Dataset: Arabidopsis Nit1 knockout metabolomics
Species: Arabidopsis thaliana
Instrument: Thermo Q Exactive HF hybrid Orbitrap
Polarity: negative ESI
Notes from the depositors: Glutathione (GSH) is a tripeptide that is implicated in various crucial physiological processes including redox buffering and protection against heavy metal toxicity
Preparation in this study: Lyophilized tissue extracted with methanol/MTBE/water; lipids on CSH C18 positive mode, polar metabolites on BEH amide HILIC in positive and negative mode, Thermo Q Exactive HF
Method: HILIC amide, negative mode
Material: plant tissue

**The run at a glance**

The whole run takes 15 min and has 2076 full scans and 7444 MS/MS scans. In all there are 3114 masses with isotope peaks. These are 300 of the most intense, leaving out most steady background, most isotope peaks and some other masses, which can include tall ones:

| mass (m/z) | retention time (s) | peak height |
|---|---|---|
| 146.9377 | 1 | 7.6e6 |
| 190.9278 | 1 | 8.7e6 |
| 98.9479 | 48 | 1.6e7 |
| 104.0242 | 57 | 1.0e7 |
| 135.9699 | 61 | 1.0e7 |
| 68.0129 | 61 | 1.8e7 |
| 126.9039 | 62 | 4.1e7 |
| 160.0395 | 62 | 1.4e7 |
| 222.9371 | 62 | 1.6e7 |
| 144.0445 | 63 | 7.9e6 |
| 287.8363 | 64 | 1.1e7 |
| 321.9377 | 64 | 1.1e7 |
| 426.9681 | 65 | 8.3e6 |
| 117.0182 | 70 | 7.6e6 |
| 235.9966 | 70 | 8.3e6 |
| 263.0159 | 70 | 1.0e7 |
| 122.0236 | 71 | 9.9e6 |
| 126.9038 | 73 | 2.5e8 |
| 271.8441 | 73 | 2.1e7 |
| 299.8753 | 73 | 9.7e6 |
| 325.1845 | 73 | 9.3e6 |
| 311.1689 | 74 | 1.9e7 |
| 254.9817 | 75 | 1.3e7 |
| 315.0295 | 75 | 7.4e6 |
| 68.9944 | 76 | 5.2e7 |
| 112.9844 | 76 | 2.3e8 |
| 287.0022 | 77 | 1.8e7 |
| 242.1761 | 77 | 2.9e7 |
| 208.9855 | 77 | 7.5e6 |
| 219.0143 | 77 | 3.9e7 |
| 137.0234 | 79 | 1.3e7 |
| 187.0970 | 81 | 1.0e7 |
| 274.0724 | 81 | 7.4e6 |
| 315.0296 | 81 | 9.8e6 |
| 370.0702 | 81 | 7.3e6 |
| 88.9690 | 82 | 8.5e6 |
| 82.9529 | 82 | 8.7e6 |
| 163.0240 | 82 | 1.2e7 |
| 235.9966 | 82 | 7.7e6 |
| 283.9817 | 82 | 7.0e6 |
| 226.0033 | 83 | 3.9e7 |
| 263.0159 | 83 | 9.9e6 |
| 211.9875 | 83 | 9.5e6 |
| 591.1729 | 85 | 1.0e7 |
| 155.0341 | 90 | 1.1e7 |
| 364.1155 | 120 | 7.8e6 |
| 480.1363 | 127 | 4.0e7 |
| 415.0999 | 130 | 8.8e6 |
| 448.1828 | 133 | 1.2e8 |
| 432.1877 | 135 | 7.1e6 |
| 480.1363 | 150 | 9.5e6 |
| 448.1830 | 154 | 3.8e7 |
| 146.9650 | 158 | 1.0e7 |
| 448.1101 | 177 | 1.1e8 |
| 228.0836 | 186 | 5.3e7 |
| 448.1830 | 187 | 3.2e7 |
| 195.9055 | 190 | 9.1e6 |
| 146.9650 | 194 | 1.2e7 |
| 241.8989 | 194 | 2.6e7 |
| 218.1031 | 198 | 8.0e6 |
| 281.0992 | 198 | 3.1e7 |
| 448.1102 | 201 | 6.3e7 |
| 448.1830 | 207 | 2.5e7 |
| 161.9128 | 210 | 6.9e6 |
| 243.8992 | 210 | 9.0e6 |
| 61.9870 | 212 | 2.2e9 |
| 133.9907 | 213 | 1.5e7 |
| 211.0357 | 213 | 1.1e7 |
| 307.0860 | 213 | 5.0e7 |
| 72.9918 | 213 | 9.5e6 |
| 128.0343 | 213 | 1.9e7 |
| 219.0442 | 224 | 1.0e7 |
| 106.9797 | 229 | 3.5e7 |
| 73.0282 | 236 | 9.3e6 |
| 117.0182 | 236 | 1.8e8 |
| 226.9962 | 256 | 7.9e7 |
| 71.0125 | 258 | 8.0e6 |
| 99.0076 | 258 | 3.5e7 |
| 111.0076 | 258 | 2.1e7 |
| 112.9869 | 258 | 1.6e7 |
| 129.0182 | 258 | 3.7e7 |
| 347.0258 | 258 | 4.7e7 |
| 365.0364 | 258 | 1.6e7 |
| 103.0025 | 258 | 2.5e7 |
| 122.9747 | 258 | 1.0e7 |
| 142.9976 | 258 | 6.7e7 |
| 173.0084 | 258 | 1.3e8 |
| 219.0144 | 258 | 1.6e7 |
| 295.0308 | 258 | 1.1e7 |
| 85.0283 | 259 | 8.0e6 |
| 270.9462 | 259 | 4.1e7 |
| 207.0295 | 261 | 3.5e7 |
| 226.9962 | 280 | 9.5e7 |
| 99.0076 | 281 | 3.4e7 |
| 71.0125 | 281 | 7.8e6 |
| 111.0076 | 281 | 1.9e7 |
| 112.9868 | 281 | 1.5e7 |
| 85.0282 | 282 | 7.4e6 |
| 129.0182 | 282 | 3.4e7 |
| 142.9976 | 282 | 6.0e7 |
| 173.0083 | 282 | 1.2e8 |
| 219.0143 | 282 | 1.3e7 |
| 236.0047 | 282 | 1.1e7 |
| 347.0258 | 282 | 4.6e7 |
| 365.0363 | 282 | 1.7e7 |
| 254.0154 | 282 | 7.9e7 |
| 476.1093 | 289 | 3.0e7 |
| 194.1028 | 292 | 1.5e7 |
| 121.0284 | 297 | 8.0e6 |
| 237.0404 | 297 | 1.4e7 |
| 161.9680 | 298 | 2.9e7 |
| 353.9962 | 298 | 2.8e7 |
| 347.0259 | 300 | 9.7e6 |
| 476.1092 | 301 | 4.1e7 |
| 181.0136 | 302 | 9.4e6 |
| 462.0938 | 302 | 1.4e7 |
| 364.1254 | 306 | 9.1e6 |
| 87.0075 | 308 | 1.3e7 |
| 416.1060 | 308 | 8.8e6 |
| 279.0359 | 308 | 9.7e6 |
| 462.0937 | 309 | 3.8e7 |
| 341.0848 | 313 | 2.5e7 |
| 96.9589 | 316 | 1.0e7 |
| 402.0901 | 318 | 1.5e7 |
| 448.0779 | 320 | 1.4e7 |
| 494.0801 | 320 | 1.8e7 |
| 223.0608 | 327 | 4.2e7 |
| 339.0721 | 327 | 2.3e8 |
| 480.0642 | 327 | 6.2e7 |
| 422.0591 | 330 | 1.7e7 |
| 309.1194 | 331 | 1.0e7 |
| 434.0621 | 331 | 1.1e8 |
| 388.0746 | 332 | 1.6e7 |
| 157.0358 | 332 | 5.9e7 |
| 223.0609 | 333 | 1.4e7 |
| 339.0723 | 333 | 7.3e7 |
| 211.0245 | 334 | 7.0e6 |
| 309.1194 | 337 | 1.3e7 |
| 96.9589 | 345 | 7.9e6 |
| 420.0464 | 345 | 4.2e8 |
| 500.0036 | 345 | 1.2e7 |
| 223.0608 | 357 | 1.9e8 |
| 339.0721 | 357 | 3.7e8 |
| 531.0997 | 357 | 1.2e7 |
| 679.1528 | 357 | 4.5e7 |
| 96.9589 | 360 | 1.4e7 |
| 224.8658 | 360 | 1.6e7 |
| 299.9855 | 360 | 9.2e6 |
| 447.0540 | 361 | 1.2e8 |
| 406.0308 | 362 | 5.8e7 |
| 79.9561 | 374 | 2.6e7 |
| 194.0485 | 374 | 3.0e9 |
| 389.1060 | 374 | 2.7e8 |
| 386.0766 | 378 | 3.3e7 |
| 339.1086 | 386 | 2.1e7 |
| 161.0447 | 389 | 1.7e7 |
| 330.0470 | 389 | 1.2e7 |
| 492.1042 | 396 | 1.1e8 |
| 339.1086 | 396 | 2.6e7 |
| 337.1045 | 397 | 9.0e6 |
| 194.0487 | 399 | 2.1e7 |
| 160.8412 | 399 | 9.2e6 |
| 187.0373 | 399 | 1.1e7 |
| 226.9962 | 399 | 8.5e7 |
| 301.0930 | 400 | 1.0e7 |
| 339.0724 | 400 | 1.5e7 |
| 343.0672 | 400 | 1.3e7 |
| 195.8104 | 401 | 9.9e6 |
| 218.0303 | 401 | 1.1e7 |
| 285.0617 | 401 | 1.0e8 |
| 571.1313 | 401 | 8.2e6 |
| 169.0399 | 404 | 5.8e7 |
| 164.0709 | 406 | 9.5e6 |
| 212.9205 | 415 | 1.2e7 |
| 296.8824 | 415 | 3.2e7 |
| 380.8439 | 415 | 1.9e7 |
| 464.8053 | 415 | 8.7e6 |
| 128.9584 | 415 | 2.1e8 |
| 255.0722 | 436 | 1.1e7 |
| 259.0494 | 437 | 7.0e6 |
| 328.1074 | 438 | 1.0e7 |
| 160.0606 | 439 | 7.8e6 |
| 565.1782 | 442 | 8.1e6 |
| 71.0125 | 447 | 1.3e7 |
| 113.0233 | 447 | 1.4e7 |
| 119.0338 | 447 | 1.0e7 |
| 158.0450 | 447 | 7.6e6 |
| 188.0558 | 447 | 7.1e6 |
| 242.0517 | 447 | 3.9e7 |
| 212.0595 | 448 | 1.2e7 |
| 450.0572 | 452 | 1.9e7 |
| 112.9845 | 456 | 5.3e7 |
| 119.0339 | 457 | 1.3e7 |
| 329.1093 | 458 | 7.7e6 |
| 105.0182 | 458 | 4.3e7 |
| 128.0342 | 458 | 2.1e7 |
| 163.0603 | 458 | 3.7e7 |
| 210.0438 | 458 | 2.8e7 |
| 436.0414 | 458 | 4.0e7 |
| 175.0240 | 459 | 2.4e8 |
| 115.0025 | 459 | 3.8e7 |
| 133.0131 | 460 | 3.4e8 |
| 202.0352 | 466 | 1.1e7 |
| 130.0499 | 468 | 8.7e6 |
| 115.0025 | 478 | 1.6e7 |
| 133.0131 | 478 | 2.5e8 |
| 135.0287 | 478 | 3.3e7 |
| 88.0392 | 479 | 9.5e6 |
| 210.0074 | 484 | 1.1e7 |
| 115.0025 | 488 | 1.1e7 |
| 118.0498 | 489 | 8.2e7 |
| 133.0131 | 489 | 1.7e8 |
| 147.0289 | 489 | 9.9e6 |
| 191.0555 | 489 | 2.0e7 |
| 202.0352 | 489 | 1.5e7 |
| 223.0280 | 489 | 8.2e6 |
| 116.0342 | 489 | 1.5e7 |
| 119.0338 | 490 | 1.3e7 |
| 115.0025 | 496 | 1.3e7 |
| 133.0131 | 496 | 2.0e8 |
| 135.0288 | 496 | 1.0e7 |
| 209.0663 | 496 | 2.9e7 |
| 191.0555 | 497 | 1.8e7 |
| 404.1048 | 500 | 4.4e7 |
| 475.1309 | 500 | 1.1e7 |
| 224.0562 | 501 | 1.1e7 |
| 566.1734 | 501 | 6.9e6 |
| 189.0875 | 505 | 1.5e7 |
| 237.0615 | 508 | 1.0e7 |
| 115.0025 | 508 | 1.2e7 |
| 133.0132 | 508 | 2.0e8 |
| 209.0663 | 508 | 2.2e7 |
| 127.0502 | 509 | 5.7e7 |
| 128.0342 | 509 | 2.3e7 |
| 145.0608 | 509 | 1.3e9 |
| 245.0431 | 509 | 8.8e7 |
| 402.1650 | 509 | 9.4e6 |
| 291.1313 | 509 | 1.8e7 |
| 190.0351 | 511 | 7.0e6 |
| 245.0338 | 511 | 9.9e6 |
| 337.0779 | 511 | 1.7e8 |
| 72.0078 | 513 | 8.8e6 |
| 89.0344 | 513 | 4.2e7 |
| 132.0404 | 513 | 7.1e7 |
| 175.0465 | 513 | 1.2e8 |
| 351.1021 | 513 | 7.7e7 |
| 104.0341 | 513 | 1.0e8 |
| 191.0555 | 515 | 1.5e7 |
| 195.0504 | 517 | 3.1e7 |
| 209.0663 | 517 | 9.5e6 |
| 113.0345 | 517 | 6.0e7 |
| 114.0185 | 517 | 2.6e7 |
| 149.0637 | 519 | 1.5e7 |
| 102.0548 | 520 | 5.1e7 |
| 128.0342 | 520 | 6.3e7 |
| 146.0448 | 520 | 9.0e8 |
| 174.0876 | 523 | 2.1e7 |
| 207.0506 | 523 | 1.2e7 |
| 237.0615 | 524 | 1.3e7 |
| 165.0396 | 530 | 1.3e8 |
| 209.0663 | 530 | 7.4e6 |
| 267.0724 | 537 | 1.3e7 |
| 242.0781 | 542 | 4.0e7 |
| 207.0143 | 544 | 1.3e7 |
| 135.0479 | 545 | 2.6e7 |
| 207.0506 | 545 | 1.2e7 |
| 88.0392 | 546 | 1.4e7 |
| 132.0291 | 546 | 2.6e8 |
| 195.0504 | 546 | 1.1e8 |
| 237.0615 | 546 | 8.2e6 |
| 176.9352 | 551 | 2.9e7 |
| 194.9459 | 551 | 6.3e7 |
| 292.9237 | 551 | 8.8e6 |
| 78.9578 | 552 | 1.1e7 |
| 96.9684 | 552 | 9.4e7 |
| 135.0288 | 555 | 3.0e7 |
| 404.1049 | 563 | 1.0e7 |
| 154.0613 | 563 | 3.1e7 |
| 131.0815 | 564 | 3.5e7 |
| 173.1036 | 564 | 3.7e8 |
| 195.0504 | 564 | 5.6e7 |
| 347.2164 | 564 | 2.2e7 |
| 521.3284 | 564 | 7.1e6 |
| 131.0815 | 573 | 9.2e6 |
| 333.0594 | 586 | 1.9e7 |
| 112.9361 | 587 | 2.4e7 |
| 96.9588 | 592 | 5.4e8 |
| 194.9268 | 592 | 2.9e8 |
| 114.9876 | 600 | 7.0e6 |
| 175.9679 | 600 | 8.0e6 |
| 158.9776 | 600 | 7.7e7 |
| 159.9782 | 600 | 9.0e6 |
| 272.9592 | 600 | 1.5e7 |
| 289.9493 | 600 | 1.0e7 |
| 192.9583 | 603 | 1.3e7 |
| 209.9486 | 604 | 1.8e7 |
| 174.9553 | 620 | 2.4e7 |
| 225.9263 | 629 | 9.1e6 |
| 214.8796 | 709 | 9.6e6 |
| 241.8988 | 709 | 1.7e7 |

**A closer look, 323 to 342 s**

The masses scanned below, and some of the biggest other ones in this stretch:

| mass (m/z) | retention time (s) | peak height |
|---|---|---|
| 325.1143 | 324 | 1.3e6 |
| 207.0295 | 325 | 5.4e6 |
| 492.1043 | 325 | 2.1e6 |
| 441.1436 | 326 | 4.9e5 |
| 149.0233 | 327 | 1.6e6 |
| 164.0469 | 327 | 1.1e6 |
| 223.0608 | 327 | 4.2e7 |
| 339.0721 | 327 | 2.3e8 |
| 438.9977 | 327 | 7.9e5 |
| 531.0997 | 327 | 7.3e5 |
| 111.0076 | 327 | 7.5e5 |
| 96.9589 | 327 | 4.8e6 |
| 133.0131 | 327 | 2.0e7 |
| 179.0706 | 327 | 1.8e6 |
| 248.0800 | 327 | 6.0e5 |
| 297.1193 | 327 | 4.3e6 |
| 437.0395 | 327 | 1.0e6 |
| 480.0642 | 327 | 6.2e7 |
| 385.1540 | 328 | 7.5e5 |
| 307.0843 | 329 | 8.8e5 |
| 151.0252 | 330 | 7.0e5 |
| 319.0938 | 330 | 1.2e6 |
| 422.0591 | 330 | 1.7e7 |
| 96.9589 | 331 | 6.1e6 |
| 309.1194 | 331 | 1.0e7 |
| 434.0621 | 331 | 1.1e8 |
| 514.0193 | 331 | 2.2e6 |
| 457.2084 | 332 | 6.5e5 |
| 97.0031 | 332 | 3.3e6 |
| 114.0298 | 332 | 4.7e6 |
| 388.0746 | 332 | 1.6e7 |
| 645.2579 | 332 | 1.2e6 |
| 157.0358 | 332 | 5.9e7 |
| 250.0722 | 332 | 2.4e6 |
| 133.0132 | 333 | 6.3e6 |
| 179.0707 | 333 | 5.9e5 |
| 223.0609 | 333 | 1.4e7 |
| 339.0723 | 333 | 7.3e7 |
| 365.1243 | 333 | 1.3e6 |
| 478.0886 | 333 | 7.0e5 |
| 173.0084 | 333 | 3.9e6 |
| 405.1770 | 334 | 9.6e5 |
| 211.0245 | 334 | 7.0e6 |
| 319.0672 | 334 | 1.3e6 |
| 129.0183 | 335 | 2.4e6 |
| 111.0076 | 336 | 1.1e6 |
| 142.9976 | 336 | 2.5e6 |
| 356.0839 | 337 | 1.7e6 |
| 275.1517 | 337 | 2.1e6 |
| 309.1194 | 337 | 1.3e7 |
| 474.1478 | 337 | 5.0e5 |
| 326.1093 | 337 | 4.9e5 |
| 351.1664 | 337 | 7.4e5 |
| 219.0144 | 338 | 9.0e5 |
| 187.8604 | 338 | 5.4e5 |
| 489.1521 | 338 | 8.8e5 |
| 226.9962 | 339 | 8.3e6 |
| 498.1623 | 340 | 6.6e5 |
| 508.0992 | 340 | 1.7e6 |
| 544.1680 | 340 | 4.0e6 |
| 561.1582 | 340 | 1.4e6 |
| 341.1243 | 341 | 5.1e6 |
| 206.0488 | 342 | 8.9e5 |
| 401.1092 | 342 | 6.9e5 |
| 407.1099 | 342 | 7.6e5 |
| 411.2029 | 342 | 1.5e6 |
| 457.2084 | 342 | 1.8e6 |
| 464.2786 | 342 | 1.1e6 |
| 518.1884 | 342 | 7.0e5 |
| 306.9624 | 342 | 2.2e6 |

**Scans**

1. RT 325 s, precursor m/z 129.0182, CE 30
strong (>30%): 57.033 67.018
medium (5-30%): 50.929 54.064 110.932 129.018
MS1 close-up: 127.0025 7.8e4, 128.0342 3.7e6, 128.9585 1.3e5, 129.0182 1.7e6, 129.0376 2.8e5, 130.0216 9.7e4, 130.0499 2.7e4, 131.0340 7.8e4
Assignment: The ion is C5H5O4-. A better scan would help confirm this.
Peak assignments:
129.018 C5H5O4- precursor
67.018 C4H3O- (loss of CH2O3)
57.033 C3H5O- (loss of C2O3)

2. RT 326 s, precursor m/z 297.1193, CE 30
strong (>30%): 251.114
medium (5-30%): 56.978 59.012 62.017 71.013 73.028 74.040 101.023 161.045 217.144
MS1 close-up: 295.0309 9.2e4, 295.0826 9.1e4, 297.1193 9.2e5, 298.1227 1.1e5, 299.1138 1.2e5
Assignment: The ion is C11H21O9-.

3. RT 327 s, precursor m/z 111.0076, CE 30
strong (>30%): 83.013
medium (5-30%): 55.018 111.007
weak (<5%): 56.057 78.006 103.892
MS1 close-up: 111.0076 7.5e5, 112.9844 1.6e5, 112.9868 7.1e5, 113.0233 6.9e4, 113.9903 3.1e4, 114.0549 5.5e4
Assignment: Precursor loses CO to 83.013. Small ions: 83.013 C4H3O2-, 55.018 C3H3O-. No confident formula. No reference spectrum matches.

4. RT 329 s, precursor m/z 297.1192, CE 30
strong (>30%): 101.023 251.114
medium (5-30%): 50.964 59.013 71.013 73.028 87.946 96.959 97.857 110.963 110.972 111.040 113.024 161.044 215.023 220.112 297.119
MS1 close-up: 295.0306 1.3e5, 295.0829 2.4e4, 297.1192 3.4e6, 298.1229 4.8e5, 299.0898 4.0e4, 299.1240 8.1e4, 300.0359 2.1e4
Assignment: The ion is C11H21O9-. A better scan would help confirm this.

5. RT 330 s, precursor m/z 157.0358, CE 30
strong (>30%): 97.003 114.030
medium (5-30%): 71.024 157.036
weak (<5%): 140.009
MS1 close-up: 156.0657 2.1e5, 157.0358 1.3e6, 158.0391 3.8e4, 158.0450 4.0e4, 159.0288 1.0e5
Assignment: Neutral formula C4H6N4O3 ([M-H]-); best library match Allantoin, SMILES C1(O)=NC(O)=NC1NC(=N)O. The spectrum does not separate it from allantonin (NC(=O)Nc1[nH]c(=O)[nH]c1O). Class: Azoles.
Peak assignments:
157.036 C4H5N4O3- precursor
140.009 C4H2N3O3- (loss of NH3)
114.030 C3H4N3O2- (loss of HNCO)
97.003 C3HN2O2- (loss of CH4N2O)
71.024 C2H3N2O- (loss of C2H2N2O2)

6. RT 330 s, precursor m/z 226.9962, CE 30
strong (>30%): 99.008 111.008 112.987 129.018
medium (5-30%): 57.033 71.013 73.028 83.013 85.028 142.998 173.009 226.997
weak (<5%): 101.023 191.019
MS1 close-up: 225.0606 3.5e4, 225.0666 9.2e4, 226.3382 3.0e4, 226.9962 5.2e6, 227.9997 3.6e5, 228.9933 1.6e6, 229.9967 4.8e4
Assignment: Ion C6H8ClO7-, likely [M-H]- of C6H9ClO7; structure open.
Chance of each structure:
O=C1OC(C(O)CO)C2(O)OC12O as [M+Cl]- (0.08)
5-[(1S)-1,2-dihydroxyethyl]-4-hydroperoxyoxolane-2,3-dione, O=C1OC(C(O)CO)C(OO)C1=O as [M+Cl]- (0.07)
5-[(1S)-1,2-dihydroxyethyl]-3,3-dihydroxyoxolane-2,4-dione, O=C1OC(C(O)CO)C(=O)C1(O)O as [M+Cl]- (0.06)
O=C(O)C(O)C(O)C(Cl)C(O)C(=O)O as [M-H]- (in silico) (0.04)
none of these (0.75)
Peak assignments:
226.997 C6H8ClO7- precursor
173.009 C6H5O6-
142.998 C5H3O5-
129.018 C5H5O4- (loss of CH3ClO3)
112.987 C4HO4-
111.008 C5H3O3-
99.008 C4H3O3- (loss of C2H5ClO4)
85.028 C4H5O2- (loss of C2H3ClO5)
83.013 C4H3O2- (loss of C2H5ClO5)
73.028 C3H5O2- (loss of C3H3ClO5)
71.013 C3H3O2- (loss of C3H5ClO5)
57.033 C3H5O- (loss of C3H3ClO6)

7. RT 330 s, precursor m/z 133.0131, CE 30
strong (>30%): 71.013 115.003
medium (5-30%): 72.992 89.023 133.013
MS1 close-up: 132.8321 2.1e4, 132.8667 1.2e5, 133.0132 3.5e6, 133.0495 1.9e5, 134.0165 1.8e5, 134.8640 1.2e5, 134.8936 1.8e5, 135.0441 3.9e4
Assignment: The ion is C4H5O5-.
Peak assignments:
133.013 C4H5O5- precursor
115.003 C4H3O4- (loss of H2O)
89.023 C3H5O3- (loss of CO2)
72.992 C2HO3- (loss of C2H4O2)
71.013 C3H3O2- (loss of CH2O3)

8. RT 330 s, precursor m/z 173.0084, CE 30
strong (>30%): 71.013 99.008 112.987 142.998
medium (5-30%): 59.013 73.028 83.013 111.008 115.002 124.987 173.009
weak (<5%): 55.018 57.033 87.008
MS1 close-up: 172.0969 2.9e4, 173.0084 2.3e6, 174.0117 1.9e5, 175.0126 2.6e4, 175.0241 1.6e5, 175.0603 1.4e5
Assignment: [M-H]- of Dehydroascorbic acid (C6H6O6); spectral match. O=C1OC(C(O)CO)C(=O)C1=O. Belongs to Lactones.
Peak assignments:
173.009 C6H5O6- precursor
142.998 C5H3O5- (loss of CH2O)
115.002 C4H3O4- (loss of C2H2O2)
112.987 C4HO4- from *C1OC(=O)C(=O)C1=O
111.008 C5H3O3- (loss of CH2O3)
99.008 C4H3O3- (loss of C2H2O3)
87.008 C3H3O3- (loss of C3H2O3)
83.013 C4H3O2- (loss of C2H2O4)
73.028 C3H5O2- (loss of C3O4)
71.013 C3H3O2- (loss of C3H2O4)
59.013 C2H3O2- acetate or sugar cross-ring ion
57.033 C3H5O- (loss of C3O5)
55.018 C3H3O- (loss of C3H2O5)

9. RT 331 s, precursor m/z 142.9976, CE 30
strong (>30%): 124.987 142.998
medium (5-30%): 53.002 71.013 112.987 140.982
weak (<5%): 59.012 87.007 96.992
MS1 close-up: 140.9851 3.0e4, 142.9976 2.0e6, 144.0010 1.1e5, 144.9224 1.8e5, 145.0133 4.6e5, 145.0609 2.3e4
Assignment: The ion is C5H3O5-.
Peak assignments:
142.998 C5H3O5- precursor
112.987 C4HO4- (loss of CH2O)
96.992 C4HO3- (loss of CH2O2)
87.007 C3H3O3- (loss of C2O2)
71.013 C3H3O2- (loss of C2O3)
59.012 C2H3O2- (loss of C3O3)
53.002 C3HO- (loss of C2H2O4)

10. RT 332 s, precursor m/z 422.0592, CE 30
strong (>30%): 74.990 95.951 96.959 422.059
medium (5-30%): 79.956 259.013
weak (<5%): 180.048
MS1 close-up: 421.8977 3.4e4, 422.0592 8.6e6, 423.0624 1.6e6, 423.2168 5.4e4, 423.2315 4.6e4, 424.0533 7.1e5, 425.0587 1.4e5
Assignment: Tentative: Gluconasturtiin (C15H21NO9S2, [M-H]-), O=S(=O)(O)ON=C(CCc1ccccc1)SC1OC(CO)C(O)C(O)C1O, or a close isomer. (Organic oxygen compounds / Organooxygen compounds).
Peak assignments:
422.059 C15H20NO9S2- precursor
96.959 HO4S-

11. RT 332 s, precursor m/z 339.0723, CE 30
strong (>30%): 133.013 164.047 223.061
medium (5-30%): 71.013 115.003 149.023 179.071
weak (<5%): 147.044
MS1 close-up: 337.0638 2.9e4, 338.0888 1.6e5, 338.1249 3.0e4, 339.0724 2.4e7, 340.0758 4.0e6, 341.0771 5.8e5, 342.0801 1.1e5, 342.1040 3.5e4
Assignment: The ion is C15H15O9-. Likely class: Cinnamic acids and derivatives.
Peak assignments:
179.071 C10H11O3- (loss of C5H4O6)
164.047 C9H8O3-•
149.023 C8H5O3- (loss of C7H10O6)
133.013 C4H5O5-
115.003 C4H3O4-
71.013 C3H3O2-

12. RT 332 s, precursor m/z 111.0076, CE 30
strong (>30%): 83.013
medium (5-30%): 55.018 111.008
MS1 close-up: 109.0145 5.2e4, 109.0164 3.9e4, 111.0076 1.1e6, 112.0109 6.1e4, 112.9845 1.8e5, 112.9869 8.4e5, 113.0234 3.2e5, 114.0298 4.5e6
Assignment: Tentative composition C5H3O3-.
Peak assignments:
111.008 C5H3O3- precursor
83.013 C4H3O2- (loss of CO)
55.018 C3H3O- (loss of C2O2)

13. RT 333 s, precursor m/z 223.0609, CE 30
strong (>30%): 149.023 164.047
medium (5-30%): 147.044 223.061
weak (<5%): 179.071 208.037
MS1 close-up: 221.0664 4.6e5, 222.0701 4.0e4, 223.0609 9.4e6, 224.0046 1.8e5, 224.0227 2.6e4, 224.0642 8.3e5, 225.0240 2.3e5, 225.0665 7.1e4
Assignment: The ion is C11H11O5-. Likely class: Cinnamic acids and derivatives.
Peak assignments:
223.061 C11H11O5- precursor
164.047 C9H8O3-•
149.023 C8H5O3- (loss of C3H6O2)
147.044 C9H7O2- (loss of C2H4O3)

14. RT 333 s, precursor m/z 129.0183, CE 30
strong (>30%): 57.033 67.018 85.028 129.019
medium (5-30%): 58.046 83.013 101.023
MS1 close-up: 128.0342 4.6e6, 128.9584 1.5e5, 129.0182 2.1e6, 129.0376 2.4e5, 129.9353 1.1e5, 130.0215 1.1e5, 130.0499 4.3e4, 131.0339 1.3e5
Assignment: The ion is C5H5O4-.
Peak assignments:
129.019 C5H5O4- precursor
101.023 C4H5O3- (loss of CO)
85.028 C4H5O2- (loss of CO2)
83.013 C4H3O2- (loss of CH2O2)
67.018 C4H3O- (loss of CH2O3)
57.033 C3H5O- (loss of C2O3)

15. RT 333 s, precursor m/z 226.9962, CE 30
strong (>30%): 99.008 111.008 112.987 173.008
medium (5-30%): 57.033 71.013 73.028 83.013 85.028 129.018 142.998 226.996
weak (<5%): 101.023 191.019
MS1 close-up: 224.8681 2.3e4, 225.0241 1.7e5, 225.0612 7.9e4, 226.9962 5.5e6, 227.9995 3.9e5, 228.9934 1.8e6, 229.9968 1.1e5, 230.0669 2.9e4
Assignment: Ion C6H8ClO7-, likely [M-H]- of C6H9ClO7; structure open.
Chance of each structure:
O=C1OC(C(O)CO)C2(O)OC12O as [M+Cl]- (0.08)
5-[(1S)-1,2-dihydroxyethyl]-4-hydroperoxyoxolane-2,3-dione, O=C1OC(C(O)CO)C(OO)C1=O as [M+Cl]- (0.07)
5-[(1S)-1,2-dihydroxyethyl]-3,3-dihydroxyoxolane-2,4-dione, O=C1OC(C(O)CO)C(=O)C1(O)O as [M+Cl]- (0.06)
O=C(O)C(O)C(O)C(Cl)C(O)C(=O)O as [M-H]- (in silico) (0.04)
none of these (0.75)
Peak assignments:
226.996 C6H8ClO7- precursor
173.008 C6H5O6-
142.998 C5H3O5-
129.018 C5H5O4- (loss of CH3ClO3)
112.987 C4HO4-
111.008 C5H3O3-
99.008 C4H3O3- (loss of C2H5ClO4)
85.028 C4H5O2- (loss of C2H3ClO5)
83.013 C4H3O2- (loss of C2H5ClO5)
73.028 C3H5O2- (loss of C3H3ClO5)
71.013 C3H3O2- (loss of C3H5ClO5)
57.033 C3H5O- (loss of C3H3ClO6)

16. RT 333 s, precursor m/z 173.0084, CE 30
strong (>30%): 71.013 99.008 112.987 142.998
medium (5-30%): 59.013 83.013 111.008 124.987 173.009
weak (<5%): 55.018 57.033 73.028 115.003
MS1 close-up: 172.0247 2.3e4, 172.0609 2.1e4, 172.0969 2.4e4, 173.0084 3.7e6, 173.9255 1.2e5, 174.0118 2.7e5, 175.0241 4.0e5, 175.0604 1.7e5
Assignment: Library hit: Dehydroascorbic acid; C6H6O6; [M-H]-; O=C1OC(C(O)CO)C(=O)C1=O. Compound class: Lactones.
Peak assignments:
173.009 C6H5O6- precursor
142.998 C5H3O5- (loss of CH2O)
115.003 C4H3O4- (loss of C2H2O2)
112.987 C4HO4- from *C1OC(=O)C(=O)C1=O
111.008 C5H3O3- (loss of CH2O3)
99.008 C4H3O3- (loss of C2H2O3)
83.013 C4H3O2- (loss of C2H2O4)
73.028 C3H5O2- (loss of C3O4)
71.013 C3H3O2- (loss of C3H2O4)
59.013 C2H3O2- acetate or sugar cross-ring ion
57.033 C3H5O- (loss of C3O5)
55.018 C3H3O- (loss of C3H2O5)

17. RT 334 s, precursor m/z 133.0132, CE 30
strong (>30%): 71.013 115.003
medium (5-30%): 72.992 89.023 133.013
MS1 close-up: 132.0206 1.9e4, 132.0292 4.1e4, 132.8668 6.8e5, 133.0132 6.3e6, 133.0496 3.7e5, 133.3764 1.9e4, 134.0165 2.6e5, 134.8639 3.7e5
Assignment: The ion is C4H5O5-.
Peak assignments:
133.013 C4H5O5- precursor
115.003 C4H3O4- (loss of H2O)
89.023 C3H5O3- (loss of CO2)
72.992 C2HO3- (loss of C2H4O2)
71.013 C3H3O2- (loss of CH2O3)

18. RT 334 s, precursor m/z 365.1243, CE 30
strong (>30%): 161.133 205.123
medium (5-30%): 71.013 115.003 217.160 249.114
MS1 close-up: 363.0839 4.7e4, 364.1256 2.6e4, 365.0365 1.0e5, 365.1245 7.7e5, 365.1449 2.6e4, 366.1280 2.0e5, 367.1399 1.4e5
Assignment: Ion C18H21O8-, likely [M-H]- of C18H22O8; structure open.
Peak assignments:
205.123 C13H17O2- (loss of C5H4O6)
161.133 C12H17-
115.003 C4H3O4-
71.013 C3H3O2-

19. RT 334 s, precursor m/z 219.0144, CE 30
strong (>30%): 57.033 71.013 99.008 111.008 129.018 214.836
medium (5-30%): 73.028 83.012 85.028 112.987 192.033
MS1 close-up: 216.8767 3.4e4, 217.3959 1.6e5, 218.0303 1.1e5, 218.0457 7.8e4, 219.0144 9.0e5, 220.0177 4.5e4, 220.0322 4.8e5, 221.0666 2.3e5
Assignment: The ion is C7H7O8-.
Peak assignments:
129.018 C5H5O4- (loss of C2H2O4)
112.987 C4HO4- (loss of C3H6O4)
111.008 C5H3O3- (loss of C2H4O5)
99.008 C4H3O3- (loss of C3H4O5)
85.028 C4H5O2- (loss of C3H2O6)
83.012 C4H3O2- (loss of C3H4O6)
73.028 C3H5O2- (loss of C4H2O6)
71.013 C3H3O2- (loss of C4H4O6)
57.033 C3H5O- (loss of C4H2O7)

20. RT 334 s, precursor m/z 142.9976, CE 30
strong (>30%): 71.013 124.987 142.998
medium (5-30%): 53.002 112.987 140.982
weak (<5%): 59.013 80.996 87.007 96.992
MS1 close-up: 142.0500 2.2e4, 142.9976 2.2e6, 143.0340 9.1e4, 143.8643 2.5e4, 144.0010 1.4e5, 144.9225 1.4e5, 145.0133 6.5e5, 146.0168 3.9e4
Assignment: The ion is C5H3O5-.
Peak assignments:
142.998 C5H3O5- precursor
112.987 C4HO4- (loss of CH2O)
96.992 C4HO3- (loss of CH2O2)
87.007 C3H3O3- (loss of C2O2)
80.996 C4HO2- (loss of CH2O3)
71.013 C3H3O2- (loss of C2O3)
59.013 C2H3O2- (loss of C3O3)
53.002 C3HO- (loss of C2H2O4)

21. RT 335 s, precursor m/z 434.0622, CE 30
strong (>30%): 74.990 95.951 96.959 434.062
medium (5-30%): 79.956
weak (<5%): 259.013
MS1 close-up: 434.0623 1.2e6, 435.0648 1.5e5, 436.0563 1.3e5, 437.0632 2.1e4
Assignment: No confident formula. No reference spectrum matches.

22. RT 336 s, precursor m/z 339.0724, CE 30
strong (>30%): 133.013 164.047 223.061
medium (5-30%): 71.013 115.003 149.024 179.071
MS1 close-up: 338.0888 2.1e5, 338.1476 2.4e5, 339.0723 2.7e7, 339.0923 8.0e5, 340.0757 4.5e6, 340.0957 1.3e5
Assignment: The ion is C15H15O9-. Likely class: Cinnamic acids and derivatives.
Peak assignments:
179.071 C10H11O3- (loss of C5H4O6)
164.047 C9H8O3-•
149.024 C8H5O3- (loss of C7H10O6)
133.013 C4H5O5-
115.003 C4H3O4-
71.013 C3H3O2-

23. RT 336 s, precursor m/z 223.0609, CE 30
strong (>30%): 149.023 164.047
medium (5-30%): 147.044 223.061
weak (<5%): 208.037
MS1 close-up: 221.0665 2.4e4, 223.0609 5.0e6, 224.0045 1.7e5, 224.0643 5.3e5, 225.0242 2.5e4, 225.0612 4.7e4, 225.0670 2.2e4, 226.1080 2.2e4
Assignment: The ion is C11H11O5-. Likely class: Cinnamic acids and derivatives.
Peak assignments:
223.061 C11H11O5- precursor
164.047 C9H8O3-•
149.023 C8H5O3- (loss of C3H6O2)
147.044 C9H7O2- (loss of C2H4O3)

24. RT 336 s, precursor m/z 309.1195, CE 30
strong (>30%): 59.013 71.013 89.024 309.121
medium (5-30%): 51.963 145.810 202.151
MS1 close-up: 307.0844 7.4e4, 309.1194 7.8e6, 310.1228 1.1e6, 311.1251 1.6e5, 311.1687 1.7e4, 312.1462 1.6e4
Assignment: Tentative composition C12H21O9-. A better scan would help confirm this.
Peak assignments:
89.024 C3H5O3-
71.013 C3H3O2-
59.013 C2H3O2-

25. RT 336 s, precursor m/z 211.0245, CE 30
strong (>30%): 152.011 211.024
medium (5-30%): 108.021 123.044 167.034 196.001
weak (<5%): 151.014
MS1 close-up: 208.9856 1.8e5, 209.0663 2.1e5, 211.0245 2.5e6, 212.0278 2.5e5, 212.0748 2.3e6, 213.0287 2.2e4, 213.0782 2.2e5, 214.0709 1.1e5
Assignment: Ion C9H7O6-, likely [M-H]- of C9H8O6; structure open. Likely class: Benzene and substituted derivatives.
Chance of each structure for C9H8O6 [M-H]-:
5-Carboxyvanillic acid, COc1cc(C(=O)O)cc(C(=O)O)c1O (0.25)
none of these (0.75)
Peak assignments:
211.024 C9H7O6- precursor
167.034 C8H7O4- (loss of CO2)
152.011 C7H4O4-•
123.044 C7H7O2- (loss of C2O4)
108.021 C6H4O2-•

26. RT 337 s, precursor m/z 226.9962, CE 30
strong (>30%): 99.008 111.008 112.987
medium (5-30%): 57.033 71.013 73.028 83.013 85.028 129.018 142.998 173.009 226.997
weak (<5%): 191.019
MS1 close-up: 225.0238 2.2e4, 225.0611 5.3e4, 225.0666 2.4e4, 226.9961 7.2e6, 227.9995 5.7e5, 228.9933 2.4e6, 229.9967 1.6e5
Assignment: Ion C6H8ClO7-, likely [M-H]- of C6H9ClO7; structure open.
Chance of each structure:
O=C1OC(C(O)CO)C2(O)OC12O as [M+Cl]- (0.08)
5-[(1S)-1,2-dihydroxyethyl]-4-hydroperoxyoxolane-2,3-dione, O=C1OC(C(O)CO)C(OO)C1=O as [M+Cl]- (0.07)
5-[(1S)-1,2-dihydroxyethyl]-3,3-dihydroxyoxolane-2,4-dione, O=C1OC(C(O)CO)C(=O)C1(O)O as [M+Cl]- (0.06)
O=C(O)C(O)C(O)C(Cl)C(O)C(=O)O as [M-H]- (in silico) (0.04)
none of these (0.75)
Peak assignments:
226.997 C6H8ClO7- precursor
173.009 C6H5O6-
142.998 C5H3O5-
129.018 C5H5O4- (loss of CH3ClO3)
112.987 C4HO4-
111.008 C5H3O3-
99.008 C4H3O3- (loss of C2H5ClO4)
85.028 C4H5O2- (loss of C2H3ClO5)
83.013 C4H3O2- (loss of C2H5ClO5)
73.028 C3H5O2- (loss of C3H3ClO5)
71.013 C3H3O2- (loss of C3H5ClO5)
57.033 C3H5O- (loss of C3H3ClO6)

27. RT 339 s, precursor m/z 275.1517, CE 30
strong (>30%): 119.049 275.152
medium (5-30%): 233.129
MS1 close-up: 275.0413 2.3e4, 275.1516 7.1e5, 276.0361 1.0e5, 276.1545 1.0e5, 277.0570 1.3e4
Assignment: Likely Coumaroyl agmatine, NC(N)=NCCCCNC(=O)C=Cc1ccc(O)cc1 (C14H20N4O2, [M-H]-). Likely class: Cinnamic acids and derivatives.
Chance of each structure for C14H20N4O2 [M-H]-:
Coumaroyl agmatine, NC(N)=NCCCCNC(=O)C=Cc1ccc(O)cc1 (0.76)
none of these (0.24)
Peak assignments:
275.152 C14H19N4O2- precursor
233.129 C13H17N2O2- (loss of CH2N2)
119.049 C8H7O- from *C=Cc1ccc(O)cc1

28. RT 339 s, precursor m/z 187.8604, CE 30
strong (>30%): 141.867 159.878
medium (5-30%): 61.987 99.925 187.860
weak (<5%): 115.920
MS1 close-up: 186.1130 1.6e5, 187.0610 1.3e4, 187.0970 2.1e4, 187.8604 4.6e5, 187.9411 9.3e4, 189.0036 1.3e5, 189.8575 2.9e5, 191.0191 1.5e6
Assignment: Likely inorganic or metal-containing ion.

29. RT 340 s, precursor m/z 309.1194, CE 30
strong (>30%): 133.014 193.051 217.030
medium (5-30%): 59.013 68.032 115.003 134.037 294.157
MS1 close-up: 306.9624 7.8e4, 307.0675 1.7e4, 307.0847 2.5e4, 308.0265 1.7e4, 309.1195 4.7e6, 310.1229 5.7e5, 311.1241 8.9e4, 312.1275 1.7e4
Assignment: Tentative composition C12H21O9-. A better scan would help confirm this.

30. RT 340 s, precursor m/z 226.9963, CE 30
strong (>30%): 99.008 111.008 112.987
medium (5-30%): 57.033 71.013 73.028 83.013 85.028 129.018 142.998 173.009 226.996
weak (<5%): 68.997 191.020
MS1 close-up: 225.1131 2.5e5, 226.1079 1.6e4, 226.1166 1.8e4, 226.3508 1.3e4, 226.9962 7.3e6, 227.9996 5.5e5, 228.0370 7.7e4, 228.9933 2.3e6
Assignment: Ion C6H8ClO7-, likely [M-H]- of C6H9ClO7; structure open.
Chance of each structure:
O=C1OC(C(O)CO)C2(O)OC12O as [M+Cl]- (0.08)
5-[(1S)-1,2-dihydroxyethyl]-4-hydroperoxyoxolane-2,3-dione, O=C1OC(C(O)CO)C(OO)C1=O as [M+Cl]- (0.07)
5-[(1S)-1,2-dihydroxyethyl]-3,3-dihydroxyoxolane-2,4-dione, O=C1OC(C(O)CO)C(=O)C1(O)O as [M+Cl]- (0.06)
O=C(O)C(O)C(O)C(Cl)C(O)C(=O)O as [M-H]- (in silico) (0.04)
none of these (0.75)
Peak assignments:
226.996 C6H8ClO7- precursor
173.009 C6H5O6-
142.998 C5H3O5-
129.018 C5H5O4- (loss of CH3ClO3)
112.987 C4HO4-
111.008 C5H3O3-
99.008 C4H3O3- (loss of C2H5ClO4)
85.028 C4H5O2- (loss of C2H3ClO5)
83.013 C4H3O2- (loss of C2H5ClO5)
73.028 C3H5O2- (loss of C3H3ClO5)
71.013 C3H3O2- (loss of C3H5ClO5)
57.033 C3H5O- (loss of C3H3ClO6)

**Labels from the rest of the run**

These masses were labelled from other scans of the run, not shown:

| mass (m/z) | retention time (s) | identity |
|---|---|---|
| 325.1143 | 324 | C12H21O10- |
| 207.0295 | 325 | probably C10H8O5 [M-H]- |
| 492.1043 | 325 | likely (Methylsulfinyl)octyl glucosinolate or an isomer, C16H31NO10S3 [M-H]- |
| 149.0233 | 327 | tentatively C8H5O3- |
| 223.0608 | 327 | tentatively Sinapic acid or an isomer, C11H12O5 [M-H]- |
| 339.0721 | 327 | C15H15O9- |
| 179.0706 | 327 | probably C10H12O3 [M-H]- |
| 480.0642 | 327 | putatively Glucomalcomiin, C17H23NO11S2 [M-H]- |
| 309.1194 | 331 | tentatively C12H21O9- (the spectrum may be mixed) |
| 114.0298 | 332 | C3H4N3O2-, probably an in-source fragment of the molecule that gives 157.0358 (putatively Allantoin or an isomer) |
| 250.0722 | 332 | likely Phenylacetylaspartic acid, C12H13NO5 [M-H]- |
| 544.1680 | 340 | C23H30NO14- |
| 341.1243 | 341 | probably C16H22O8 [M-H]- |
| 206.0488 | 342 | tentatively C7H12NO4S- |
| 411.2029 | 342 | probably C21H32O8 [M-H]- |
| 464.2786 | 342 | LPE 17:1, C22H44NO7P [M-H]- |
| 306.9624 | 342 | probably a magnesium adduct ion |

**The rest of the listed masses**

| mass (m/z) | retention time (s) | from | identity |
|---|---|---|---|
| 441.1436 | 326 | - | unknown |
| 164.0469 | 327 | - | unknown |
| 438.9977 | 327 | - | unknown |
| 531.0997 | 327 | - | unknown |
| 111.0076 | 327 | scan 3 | unknown |
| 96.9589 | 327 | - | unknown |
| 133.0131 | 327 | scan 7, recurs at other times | C4H5O5- (perhaps background, or a peak's tail) |
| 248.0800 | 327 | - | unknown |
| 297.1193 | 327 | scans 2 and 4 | probably C11H21O9- |
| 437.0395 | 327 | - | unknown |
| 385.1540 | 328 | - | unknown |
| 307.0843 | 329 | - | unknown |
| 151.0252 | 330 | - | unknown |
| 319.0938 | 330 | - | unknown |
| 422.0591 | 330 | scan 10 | tentatively Gluconasturtiin or an isomer, C15H21NO9S2 [M-H]- |
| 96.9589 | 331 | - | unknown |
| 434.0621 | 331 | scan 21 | unknown |
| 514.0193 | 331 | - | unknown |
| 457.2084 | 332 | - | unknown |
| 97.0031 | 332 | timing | probably an in-source fragment of the molecule that gives 157.0358 (putatively Allantoin or an isomer) |
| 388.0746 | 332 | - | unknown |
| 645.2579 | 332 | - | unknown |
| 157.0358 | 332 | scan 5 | putatively Allantoin or an isomer, C4H6N4O3 [M-H]- |
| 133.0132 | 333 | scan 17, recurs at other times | C4H5O5- (perhaps background, or a peak's tail) |
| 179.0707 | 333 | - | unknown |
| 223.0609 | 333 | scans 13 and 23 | C11H11O5- |
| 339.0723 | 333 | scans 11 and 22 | C15H15O9- |
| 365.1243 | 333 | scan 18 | probably C18H22O8 [M-H]- |
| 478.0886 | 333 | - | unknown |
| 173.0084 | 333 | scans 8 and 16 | putatively Dehydroascorbic acid, C6H6O6 [M-H]- |
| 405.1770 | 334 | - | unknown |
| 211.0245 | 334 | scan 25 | probably C9H8O6 [M-H]- |
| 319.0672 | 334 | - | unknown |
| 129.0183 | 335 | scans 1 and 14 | probably C5H5O4- |
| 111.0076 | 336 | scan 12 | tentatively C5H3O3- |
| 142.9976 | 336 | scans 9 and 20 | C5H3O5- |
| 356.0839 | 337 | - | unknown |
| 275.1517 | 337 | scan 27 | likely Coumaroyl agmatine, C14H20N4O2 [M-H]- |
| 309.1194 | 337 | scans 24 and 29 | tentatively C12H21O9- |
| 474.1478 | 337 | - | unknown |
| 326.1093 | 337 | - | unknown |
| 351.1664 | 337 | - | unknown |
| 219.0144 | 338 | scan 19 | C7H7O8- |
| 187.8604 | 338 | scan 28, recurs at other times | probably an inorganic or metal-containing ion (perhaps background, or a peak's tail) |
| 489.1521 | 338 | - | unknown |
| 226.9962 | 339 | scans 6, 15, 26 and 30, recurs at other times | probably C6H9ClO7 [M-H]- (perhaps background, or a peak's tail) |
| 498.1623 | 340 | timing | probably [M-H]- of the molecule that gives 544.1680 (C22H29NO12) |
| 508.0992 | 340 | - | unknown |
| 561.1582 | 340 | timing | probably [M+NO3]- of the molecule that gives 544.1680 (C22H29NO12) |
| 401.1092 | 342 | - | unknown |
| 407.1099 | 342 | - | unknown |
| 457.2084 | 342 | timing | probably [M+HCOO]- of the molecule that gives 411.2029 (C21H32O8) |
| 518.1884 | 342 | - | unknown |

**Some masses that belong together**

- At 332 s, 3 masses probably come from one molecule, putatively Allantoin or an isomer (C4H6N4O3): 157.0358 [M-H]-, 97.0031 fragment and 114.0298 fragment.
- At 340 s, 3 masses probably come from one molecule, C22H29NO12: 544.1680 [M+HCOO]-, 498.1623 [M-H]- and 561.1582 [M+NO3]-.
- At 342 s, 2 masses probably come from one molecule, C21H32O8: 411.2029 [M-H]- and 457.2084 [M+HCOO]-.